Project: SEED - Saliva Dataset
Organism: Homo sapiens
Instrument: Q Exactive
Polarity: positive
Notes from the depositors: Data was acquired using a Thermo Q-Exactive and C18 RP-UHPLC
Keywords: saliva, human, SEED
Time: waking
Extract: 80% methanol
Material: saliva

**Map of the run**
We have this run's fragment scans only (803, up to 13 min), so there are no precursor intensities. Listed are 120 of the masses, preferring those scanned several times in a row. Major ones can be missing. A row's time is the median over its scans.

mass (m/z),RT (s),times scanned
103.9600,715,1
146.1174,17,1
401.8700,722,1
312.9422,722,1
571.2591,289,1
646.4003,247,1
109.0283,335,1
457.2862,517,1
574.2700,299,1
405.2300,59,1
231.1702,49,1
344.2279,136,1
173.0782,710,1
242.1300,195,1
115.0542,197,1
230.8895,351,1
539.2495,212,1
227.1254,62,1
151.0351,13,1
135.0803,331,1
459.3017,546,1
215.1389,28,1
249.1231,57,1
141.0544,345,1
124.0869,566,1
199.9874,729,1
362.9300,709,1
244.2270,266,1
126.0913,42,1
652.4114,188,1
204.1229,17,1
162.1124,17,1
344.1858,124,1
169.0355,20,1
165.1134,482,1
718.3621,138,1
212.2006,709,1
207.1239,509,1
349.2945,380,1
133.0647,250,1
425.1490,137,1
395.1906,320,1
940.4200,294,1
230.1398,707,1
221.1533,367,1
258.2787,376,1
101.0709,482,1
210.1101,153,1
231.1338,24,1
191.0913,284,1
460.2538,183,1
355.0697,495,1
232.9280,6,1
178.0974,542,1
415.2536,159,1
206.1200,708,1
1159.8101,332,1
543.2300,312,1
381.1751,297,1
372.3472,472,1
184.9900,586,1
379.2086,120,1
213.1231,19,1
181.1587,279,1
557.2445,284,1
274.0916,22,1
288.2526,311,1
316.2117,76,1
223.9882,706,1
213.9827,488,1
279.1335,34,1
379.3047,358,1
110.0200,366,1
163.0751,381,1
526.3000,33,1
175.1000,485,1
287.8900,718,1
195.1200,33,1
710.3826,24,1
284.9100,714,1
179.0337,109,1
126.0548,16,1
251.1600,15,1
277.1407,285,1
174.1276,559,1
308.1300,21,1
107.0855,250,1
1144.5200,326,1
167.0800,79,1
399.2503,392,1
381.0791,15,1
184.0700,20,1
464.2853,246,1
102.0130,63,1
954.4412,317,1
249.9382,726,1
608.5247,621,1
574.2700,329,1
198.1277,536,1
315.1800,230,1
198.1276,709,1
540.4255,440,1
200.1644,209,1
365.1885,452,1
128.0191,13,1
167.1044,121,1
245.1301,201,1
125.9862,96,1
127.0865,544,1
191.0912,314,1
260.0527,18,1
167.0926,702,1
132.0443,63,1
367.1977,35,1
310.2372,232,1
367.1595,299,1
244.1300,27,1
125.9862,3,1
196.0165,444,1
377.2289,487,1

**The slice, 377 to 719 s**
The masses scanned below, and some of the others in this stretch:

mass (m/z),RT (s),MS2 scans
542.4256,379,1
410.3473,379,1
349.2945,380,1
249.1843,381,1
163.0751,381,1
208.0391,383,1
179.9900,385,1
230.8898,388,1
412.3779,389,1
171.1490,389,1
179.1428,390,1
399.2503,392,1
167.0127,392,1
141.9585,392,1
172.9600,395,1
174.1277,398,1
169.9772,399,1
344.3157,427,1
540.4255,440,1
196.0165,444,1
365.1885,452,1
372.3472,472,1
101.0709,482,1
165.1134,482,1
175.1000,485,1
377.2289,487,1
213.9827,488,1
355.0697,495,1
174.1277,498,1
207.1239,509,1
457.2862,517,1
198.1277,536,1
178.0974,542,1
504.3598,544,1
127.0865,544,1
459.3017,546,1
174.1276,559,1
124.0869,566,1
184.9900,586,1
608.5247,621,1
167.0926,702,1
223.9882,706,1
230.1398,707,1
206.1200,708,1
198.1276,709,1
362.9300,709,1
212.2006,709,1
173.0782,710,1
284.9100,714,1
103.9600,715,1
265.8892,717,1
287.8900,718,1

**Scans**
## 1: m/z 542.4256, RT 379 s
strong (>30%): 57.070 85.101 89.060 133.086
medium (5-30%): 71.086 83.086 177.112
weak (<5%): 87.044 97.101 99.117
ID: [M+NH4]+ of C27H56O9; a weak lead is CCCCCCCCCCCOCCOCCOCCOCCOCCOCCOCCOCCO or something close to it. Confidence 0.60.
Peak formulas, by exact mass: m/z 57.070 C4H9+ | m/z 71.086 C5H11+ | m/z 83.086 C6H11+ | m/z 85.101 C6H13+ | m/z 87.044 C4H7O2+ | m/z 89.060 C4H9O2+ | m/z 97.101 C7H13+ | m/z 99.117 C7H15+ | m/z 133.086 C6H13O3+ | m/z 177.112 C8H17O4+

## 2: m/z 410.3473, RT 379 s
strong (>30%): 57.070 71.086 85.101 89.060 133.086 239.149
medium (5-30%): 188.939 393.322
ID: [M+NH4]+ of C21H44O6; a weak lead is 2-[2-[2-[2-(2-undecoxyethoxy)ethoxy]ethoxy]ethoxy]ethanol, CCCCCCCCCCCOCCOCCOCCOCCOCCO or something close to it. Confidence 0.58.
Peak formulas, by exact mass: m/z 57.070 C4H9+ | m/z 71.086 C5H11+ | m/z 85.101 C6H13+ | m/z 239.149 C10H23O6+ (loss of C11H25N) | m/z 393.322 C21H45O6+ (loss of NH3)

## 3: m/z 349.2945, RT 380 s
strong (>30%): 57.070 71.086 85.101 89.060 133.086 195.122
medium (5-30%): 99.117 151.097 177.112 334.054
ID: Likely 2-[2-[2-(2-undecoxyethoxy)ethoxy]ethoxy]ethanol, CCCCCCCCCCCOCCOCCOCCOCCO or a close isomer (C19H40O5, [M+H]+). Confidence 0.72. Likely class: Organooxygen compounds.
Peak formulas, by exact mass: m/z 57.070 C4H9+ | m/z 71.086 C5H11+ | m/z 85.101 C6H13+ | m/z 99.117 C7H15+ | m/z 151.097 C6H15O4+ (loss of C13H26O) | m/z 195.122 C8H19O5+ (loss of C11H22)

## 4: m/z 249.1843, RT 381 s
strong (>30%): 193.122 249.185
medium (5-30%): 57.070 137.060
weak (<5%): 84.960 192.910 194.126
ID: Likely 3',5'-Bis(tert-butyl)-4'-hydroxyacetophenone, CC(=O)c1cc(C(C)(C)C)c(O)c(C(C)(C)C)c1 (C16H24O2, [M+H]+). Confidence 0.76.
Peak formulas, by exact mass: m/z 57.070 C4H9+ from *C(C)(C)C | m/z 137.060 C8H9O2+ (loss of C8H16) | m/z 193.122 C12H17O2+ from *c1cc(C(C)=O)cc(C(C)(C)C)c1O | m/z 249.185 C16H25O2+ precursor
Ranked candidates for C16H24O2 [M+H]+: 3',5'-Bis(tert-butyl)-4'-hydroxyacetophenone, CC(=O)c1cc(C(C)(C)C)c(O)c(C(C)(C)C)c1, p=0.76 | 1-(3,5-ditert-butyl-2-hydroxyphenyl)ethanone, CC(=O)c1cc(C(C)(C)C)cc(C(C)(C)C)c1O, p=0.03 | 7-tert-butyl-2,2,8-trimethyl-3,4-dihydrochromen-6-ol, Cc1c2c(cc(O)c1C(C)(C)C)CCC(C)(C)O2, p=0.03 | other, p=0.18

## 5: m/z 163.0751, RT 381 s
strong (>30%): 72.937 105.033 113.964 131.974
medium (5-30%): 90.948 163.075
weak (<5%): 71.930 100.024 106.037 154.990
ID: Ion formula C10H11O2+; adduct and structure open. Much of the strong signal is not assigned to this ion.

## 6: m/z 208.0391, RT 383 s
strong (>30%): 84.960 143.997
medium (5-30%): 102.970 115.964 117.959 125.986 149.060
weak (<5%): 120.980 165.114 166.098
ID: Likely calcium adduct ion: CaC7H10N3O2+. Confidence 0.80.

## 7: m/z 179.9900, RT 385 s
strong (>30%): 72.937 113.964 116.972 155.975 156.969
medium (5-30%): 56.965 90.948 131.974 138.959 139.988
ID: Reads as inorganic or metal-containing ion. Confidence 0.80.

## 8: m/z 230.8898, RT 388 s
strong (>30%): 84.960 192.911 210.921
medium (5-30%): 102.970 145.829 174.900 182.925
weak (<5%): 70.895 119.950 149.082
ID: Reads as inorganic or metal-containing ion. Confidence 0.80.

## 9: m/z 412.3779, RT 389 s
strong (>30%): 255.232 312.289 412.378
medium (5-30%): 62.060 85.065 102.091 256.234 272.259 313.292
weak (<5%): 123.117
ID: Likely formula C25H49NO3 ([M+H]+, ion C25H50NO3+). Confidence 0.89.
Peak formulas, by exact mass: m/z 62.060 C2H8NO+ | m/z 85.065 C5H9O+ | m/z 102.091 C5H12NO+ | m/z 123.117 C9H15+ | m/z 255.232 C16H31O2+ (loss of C9H19NO) | m/z 272.259 C16H34NO2+ (loss of C9H16O) | m/z 312.289 C19H38NO2+ (loss of C6H12O) | m/z 412.378 C25H50NO3+ precursor
Ranked candidates for C25H49NO3 [M+H]+: CCCCCCCCCCCCCC(=O)OCCN1C(C)(C)CC(O)CC1(C)C (in silico), p=0.18 | other, p=0.82

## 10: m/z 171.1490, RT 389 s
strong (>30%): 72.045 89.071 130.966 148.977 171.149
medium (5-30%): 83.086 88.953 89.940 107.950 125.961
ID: Tentatively 3-Cyclohexyl-1,1-dimethylurea, CN(C)C(=O)NC1CCCCC1 (C9H18N2O, [M+H]+).

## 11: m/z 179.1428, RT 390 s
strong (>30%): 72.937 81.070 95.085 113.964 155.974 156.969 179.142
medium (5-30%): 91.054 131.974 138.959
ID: Ion formula C12H19O+; adduct and structure open. Much of the strong signal is not assigned to this ion.

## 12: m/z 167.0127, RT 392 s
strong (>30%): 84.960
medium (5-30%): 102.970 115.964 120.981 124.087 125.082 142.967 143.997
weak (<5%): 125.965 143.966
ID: Reads as inorganic or metal-containing ion. Confidence 0.80.

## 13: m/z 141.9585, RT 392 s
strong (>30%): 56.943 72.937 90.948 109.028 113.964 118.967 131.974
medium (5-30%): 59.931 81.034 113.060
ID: Reads as inorganic or metal-containing ion. Confidence 0.80.

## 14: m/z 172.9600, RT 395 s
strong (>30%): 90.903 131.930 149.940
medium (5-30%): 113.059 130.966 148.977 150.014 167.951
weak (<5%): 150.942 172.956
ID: Reads as inorganic or metal-containing ion. Confidence 0.80.

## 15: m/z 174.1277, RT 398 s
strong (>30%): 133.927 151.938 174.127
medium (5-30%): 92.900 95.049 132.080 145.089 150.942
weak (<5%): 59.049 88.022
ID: Best ion formula, uncertain: C12H16N+.

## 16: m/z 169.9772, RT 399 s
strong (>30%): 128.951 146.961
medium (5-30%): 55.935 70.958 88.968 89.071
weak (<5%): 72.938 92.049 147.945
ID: Reads as inorganic or metal-containing ion. Confidence 0.80.

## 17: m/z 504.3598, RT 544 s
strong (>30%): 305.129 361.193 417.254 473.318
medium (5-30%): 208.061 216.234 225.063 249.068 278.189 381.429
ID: Best ion formula, uncertain: C30H51NO3P+. This ion alone may not settle the call. Confidence 0.57.
Peak formulas, by exact mass: m/z 249.068 C13H14O3P+ | m/z 305.129 C17H22O3P+ (loss of C13H29N) | m/z 361.193 C21H30O3P+ (loss of C9H21N) | m/z 417.254 C25H38O3P+ (loss of C5H13N) | m/z 473.318 C29H46O3P+ (loss of CH5N)

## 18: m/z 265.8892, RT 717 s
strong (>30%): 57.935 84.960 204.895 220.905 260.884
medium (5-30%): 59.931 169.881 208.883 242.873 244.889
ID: Reads as inorganic or metal-containing ion. Confidence 0.80.

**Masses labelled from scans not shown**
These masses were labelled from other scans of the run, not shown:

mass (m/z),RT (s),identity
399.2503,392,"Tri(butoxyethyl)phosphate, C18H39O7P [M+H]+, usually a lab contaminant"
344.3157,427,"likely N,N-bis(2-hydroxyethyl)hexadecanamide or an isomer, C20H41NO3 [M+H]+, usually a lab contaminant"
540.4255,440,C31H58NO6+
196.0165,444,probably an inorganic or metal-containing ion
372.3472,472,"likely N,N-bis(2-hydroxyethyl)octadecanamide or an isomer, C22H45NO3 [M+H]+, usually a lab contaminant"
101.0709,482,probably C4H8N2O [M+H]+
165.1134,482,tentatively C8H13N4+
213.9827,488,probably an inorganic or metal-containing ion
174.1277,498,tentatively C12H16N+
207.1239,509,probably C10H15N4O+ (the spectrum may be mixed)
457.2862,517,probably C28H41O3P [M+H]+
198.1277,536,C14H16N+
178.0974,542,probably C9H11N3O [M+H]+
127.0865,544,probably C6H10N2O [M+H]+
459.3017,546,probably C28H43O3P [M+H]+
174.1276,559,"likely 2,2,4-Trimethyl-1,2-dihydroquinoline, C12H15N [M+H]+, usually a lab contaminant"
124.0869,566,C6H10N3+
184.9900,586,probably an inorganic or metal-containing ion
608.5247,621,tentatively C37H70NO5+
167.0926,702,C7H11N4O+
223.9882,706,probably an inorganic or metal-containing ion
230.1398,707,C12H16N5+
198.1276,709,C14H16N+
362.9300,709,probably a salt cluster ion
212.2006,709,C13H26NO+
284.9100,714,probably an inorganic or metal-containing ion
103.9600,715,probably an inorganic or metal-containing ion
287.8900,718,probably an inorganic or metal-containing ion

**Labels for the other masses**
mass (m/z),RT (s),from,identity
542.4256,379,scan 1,"tentatively CCCCCCCCCCCOCCOCCOCCOCCOCCOCCOCCOCCO or an isomer, C27H56O9 [M+NH4]+, usually a lab contaminant"
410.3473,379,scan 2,"tentatively 2-[2-[2-[2-(2-undecoxyethoxy)ethoxy]ethoxy]ethoxy]ethanol or an isomer, C21H44O6 [M+NH4]+, usually a lab contaminant"
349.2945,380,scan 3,"likely 2-[2-[2-(2-undecoxyethoxy)ethoxy]ethoxy]ethanol or an isomer, C19H40O5 [M+H]+, usually a lab contaminant"
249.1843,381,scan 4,"likely 3',5'-Bis(tert-butyl)-4'-hydroxyacetophenone, C16H24O2 [M+H]+, usually a lab contaminant"
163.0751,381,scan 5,probably C10H11O2+ (the spectrum may be mixed)
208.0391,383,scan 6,probably a calcium adduct ion
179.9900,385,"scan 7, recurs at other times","probably an inorganic or metal-containing ion (perhaps background, or a peak's tail)"
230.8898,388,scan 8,probably an inorganic or metal-containing ion
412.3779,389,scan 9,probably C25H49NO3 [M+H]+
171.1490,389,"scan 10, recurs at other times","tentatively 3-Cyclohexyl-1,1-dimethylurea, C9H18N2O [M+H]+ (perhaps background, or a peak's tail)"
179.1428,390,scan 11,probably C12H19O+ (the spectrum may be mixed)
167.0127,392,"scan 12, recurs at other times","probably an inorganic or metal-containing ion (perhaps background, or a peak's tail)"
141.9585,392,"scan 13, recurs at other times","probably an inorganic or metal-containing ion (perhaps background, or a peak's tail)"
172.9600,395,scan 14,probably an inorganic or metal-containing ion
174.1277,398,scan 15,tentatively C12H16N+
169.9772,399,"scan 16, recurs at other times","probably an inorganic or metal-containing ion (perhaps background, or a peak's tail)"
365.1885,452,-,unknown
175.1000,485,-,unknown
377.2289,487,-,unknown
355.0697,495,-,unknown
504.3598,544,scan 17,tentatively C30H51NO3P+
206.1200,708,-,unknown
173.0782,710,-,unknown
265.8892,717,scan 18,probably an inorganic or metal-containing ion